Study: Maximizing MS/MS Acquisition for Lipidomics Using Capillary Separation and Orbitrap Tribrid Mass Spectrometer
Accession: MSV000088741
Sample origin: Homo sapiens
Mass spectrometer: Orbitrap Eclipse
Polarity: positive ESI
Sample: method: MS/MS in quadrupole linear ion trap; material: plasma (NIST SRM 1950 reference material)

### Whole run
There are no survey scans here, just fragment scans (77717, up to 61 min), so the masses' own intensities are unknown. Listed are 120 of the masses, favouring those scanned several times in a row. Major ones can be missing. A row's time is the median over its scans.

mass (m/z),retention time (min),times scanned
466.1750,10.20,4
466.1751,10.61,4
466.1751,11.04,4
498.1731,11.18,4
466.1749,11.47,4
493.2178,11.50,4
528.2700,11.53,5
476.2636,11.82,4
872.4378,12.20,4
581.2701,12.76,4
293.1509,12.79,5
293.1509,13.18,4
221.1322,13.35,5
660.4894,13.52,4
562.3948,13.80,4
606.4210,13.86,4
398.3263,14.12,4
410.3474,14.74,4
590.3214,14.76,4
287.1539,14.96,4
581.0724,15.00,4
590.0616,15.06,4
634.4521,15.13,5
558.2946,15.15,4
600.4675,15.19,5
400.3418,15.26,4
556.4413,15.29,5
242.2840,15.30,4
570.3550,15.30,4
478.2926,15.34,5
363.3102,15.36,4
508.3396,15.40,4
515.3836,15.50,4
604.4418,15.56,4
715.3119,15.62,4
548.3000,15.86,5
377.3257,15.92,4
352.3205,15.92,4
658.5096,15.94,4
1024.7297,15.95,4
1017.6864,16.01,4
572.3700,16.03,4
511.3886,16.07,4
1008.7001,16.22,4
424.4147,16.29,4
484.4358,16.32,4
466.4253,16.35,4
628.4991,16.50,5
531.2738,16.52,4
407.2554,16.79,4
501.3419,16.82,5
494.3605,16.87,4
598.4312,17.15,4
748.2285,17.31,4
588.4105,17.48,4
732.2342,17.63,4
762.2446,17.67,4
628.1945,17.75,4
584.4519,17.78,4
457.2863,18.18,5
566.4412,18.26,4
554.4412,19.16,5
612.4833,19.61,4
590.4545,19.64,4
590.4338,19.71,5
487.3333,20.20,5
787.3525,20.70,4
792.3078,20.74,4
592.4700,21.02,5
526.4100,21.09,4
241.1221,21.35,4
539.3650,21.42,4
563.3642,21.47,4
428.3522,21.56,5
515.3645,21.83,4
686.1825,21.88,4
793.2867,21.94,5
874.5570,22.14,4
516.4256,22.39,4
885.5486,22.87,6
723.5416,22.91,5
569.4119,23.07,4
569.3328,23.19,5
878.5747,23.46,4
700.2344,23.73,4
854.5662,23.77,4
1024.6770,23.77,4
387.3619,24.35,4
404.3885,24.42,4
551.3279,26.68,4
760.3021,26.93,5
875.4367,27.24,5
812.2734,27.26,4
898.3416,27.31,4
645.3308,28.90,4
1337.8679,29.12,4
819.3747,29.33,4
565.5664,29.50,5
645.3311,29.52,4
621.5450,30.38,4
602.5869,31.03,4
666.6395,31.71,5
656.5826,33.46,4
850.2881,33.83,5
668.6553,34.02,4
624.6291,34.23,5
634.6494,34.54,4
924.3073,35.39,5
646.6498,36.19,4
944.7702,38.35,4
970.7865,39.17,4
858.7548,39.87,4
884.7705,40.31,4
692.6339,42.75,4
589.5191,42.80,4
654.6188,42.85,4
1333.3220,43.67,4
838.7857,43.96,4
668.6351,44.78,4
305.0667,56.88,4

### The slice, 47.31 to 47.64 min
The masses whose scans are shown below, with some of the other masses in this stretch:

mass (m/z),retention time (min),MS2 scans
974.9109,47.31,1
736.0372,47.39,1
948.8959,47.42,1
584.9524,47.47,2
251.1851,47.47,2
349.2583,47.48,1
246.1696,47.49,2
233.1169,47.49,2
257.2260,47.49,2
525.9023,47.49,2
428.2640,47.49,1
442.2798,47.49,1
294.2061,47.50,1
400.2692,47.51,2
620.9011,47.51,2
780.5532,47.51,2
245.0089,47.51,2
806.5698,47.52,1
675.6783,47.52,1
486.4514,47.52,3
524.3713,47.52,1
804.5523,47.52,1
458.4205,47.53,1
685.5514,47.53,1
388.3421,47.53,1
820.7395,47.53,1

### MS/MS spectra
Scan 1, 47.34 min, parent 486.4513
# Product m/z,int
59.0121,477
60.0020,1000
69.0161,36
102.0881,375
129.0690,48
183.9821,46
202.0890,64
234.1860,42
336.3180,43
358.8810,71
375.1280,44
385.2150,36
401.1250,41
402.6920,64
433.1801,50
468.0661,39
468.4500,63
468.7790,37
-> Ion formula probably C29H60NO4+.

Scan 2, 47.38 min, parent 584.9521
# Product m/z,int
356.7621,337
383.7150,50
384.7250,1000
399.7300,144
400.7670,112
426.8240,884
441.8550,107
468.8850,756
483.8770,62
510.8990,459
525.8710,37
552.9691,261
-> Likely inorganic or metal-containing ion. Confidence 0.65.

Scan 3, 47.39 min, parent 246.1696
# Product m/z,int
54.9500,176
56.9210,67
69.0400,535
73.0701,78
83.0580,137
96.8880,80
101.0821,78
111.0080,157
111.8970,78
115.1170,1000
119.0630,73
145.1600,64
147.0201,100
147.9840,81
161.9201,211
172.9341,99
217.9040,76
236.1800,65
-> Ion formula probably C12H24NO4+. A better scan would help confirm this. Some main peaks are unassigned, so the spectrum may be mixed.

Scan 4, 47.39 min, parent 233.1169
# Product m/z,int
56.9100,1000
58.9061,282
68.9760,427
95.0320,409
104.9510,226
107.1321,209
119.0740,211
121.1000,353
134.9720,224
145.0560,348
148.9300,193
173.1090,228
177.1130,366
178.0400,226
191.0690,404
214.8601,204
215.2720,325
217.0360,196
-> Mass differences fit C3H6 to 191.0690. No formula scored well. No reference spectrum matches.

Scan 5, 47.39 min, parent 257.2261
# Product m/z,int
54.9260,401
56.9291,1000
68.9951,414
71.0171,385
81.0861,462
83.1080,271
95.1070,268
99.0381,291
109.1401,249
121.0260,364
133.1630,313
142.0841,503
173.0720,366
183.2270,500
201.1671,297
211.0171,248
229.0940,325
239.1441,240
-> No formula scored well. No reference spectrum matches.

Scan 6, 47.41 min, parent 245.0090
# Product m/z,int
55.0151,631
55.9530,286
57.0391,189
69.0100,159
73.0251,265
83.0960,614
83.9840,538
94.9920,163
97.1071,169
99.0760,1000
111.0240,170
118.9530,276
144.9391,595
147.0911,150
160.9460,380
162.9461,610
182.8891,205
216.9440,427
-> No formula scored well. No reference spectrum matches.

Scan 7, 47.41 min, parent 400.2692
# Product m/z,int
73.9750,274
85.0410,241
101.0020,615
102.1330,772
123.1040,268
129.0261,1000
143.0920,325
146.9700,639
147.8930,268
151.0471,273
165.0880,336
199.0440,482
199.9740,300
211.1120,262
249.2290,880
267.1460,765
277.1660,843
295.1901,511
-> Ion formula probably C21H38NO6+. A better scan would help confirm this.

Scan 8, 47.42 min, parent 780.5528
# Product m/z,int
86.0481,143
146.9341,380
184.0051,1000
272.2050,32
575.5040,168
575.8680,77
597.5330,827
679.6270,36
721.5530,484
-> Ion formula probably C44H79NO8P+. A better scan would help confirm this.

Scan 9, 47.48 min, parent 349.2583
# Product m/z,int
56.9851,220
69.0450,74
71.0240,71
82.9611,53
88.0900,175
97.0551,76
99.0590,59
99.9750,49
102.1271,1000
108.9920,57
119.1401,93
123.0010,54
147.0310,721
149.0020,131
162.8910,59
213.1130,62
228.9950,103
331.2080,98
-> No formula scored well. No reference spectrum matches.

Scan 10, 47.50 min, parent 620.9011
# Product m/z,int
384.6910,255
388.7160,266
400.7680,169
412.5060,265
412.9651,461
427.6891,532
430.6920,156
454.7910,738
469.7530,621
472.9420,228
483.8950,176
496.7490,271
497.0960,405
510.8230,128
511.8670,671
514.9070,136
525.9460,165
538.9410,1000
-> Likely inorganic or metal-containing ion. Confidence 0.65.

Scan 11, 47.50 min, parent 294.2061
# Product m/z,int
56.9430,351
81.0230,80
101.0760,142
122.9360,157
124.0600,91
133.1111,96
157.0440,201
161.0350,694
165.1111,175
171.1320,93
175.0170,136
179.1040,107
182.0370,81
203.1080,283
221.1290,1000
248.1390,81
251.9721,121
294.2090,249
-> Ion formula probably C17H28NO3+. A better scan would help confirm this. Some main peaks are unassigned, so the spectrum may be mixed.

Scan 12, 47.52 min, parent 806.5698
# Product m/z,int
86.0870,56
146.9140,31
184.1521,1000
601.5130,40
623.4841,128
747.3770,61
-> Ion formula probably C46H81NO8P+. Some main peaks are unassigned, so the spectrum may be mixed.

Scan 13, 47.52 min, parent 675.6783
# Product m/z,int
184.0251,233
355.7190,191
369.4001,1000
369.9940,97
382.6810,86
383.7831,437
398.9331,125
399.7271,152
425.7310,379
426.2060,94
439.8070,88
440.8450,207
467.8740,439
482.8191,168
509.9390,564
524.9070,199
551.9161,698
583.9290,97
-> Likely inorganic or metal-containing ion. Confidence 0.65.

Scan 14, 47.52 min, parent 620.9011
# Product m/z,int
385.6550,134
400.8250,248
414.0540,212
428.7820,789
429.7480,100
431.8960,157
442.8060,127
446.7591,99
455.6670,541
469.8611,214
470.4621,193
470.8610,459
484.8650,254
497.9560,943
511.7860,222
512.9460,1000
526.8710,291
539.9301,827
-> Likely inorganic or metal-containing ion. Confidence 0.65.

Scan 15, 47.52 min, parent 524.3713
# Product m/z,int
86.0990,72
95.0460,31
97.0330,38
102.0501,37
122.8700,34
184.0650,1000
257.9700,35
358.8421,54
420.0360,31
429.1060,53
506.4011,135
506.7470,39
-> Ion formula probably C26H55NO7P+. Confidence 0.85.

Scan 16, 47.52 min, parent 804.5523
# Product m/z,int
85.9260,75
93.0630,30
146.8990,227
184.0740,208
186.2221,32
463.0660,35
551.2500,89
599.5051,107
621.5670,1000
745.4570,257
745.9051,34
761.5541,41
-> Tentatively the lipid PC 38:7 (C46H78NO8P, [M+H]+). Confidence 0.57.
Peak assignments:
m/z 599.5051 C42H65NO+•

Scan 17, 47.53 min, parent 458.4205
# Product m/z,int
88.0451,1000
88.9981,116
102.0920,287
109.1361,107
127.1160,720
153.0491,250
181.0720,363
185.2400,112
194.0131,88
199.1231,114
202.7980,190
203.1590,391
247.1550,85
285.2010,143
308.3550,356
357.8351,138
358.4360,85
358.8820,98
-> Ion formula probably C27H56NO4+. Some main peaks are unassigned, so the spectrum may be mixed.

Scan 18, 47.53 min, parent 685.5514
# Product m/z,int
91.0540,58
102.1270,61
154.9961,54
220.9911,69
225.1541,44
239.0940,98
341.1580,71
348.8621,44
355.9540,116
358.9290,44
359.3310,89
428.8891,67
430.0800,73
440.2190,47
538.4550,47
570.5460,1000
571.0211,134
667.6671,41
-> No formula scored well. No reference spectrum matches.

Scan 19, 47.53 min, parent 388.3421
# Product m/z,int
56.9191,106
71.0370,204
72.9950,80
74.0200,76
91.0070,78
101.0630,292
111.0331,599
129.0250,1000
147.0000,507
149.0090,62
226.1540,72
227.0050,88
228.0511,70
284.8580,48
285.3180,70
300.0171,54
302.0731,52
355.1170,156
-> Ion formula probably C22H46NO4+. Some main peaks are unassigned, so the spectrum may be mixed.

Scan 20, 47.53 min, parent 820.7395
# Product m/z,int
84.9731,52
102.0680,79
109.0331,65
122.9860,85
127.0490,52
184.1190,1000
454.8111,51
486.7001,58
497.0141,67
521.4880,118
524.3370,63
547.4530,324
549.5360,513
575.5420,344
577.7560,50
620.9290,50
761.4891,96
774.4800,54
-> Ion formula probably C51H98NO6+.

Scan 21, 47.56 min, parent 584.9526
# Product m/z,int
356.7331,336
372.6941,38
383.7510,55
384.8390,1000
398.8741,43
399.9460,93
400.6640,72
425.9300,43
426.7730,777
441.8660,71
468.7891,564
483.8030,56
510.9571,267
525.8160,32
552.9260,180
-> Likely inorganic or metal-containing ion. Confidence 0.65.

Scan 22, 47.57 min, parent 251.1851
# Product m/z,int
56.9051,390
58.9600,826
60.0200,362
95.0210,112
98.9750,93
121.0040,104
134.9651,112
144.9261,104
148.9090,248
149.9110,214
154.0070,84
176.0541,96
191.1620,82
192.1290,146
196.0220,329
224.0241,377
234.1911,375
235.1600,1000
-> No formula scored well. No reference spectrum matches.

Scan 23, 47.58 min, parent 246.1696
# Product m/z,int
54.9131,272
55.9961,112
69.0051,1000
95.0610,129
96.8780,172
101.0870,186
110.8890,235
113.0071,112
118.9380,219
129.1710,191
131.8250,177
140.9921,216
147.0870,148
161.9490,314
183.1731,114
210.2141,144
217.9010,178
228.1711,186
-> Ion formula probably C12H24NO4+. A better scan would help confirm this. Some main peaks are unassigned, so the spectrum may be mixed.

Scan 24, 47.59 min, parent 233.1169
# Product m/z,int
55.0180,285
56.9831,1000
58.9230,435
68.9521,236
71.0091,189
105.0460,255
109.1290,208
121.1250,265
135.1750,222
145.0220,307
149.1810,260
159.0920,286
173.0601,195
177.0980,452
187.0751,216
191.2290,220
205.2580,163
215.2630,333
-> Mass differences fit C2H6O to 187.0751. No formula scored well. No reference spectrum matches.

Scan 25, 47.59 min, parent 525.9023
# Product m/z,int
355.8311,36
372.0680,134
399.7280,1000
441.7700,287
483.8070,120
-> Likely inorganic or metal-containing ion. Confidence 0.65.

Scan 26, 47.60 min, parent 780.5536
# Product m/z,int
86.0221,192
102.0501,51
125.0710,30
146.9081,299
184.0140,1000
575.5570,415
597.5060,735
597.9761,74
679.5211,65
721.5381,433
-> Ion formula probably C44H79NO8P+.

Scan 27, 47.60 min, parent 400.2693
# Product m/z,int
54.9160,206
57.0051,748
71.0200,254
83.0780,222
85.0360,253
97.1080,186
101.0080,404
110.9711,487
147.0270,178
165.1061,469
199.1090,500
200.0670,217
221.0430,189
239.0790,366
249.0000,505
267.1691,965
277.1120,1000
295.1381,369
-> Ion formula probably C21H38NO6+. A better scan would help confirm this. Some main peaks are unassigned, so the spectrum may be mixed.

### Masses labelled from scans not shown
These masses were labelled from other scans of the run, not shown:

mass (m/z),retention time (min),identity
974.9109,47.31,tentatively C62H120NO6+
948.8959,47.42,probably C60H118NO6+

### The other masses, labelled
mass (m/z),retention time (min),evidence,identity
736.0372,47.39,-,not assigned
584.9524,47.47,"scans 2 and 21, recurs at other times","probably an inorganic or metal-containing ion (perhaps background, or a peak's tail)"
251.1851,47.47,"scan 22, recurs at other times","not assigned (perhaps background, or a peak's tail)"
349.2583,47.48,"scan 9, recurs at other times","not assigned (perhaps background, or a peak's tail)"
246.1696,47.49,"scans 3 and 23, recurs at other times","tentatively C12H24NO4+ (the spectrum may be mixed) (perhaps background, or a peak's tail)"
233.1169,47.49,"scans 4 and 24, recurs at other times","not assigned (perhaps background, or a peak's tail)"
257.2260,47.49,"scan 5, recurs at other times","not assigned (perhaps background, or a peak's tail)"
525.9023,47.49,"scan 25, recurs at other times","probably an inorganic or metal-containing ion (perhaps background, or a peak's tail)"
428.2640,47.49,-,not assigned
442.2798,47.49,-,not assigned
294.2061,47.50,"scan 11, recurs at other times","tentatively C17H28NO3+ (the spectrum may be mixed) (perhaps background, or a peak's tail)"
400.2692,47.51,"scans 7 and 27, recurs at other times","tentatively C21H38NO6+ (perhaps background, or a peak's tail)"
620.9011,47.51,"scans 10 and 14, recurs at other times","probably an inorganic or metal-containing ion (perhaps background, or a peak's tail)"
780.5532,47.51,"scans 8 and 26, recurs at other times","tentatively C44H79NO8P+ (perhaps background, or a peak's tail)"
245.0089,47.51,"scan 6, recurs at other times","not assigned (perhaps background, or a peak's tail)"
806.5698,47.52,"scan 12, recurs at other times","tentatively C46H81NO8P+ (the spectrum may be mixed) (perhaps background, or a peak's tail)"
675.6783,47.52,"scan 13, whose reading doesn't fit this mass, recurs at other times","not assigned (perhaps background, or a peak's tail)"
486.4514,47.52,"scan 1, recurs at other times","tentatively C29H60NO4+ (perhaps background, or a peak's tail)"
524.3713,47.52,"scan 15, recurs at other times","tentatively C26H55NO7P+ (perhaps background, or a peak's tail)"
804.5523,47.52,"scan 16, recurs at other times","tentatively PC 38:7, C46H78NO8P [M+H]+ (perhaps background, or a peak's tail)"
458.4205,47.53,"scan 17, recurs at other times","tentatively C27H56NO4+ (the spectrum may be mixed) (perhaps background, or a peak's tail)"
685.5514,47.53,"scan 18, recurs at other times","not assigned (perhaps background, or a peak's tail)"
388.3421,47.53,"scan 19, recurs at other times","tentatively C22H46NO4+ (the spectrum may be mixed) (perhaps background, or a peak's tail)"
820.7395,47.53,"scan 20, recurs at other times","tentatively C51H98NO6+ (perhaps background, or a peak's tail)"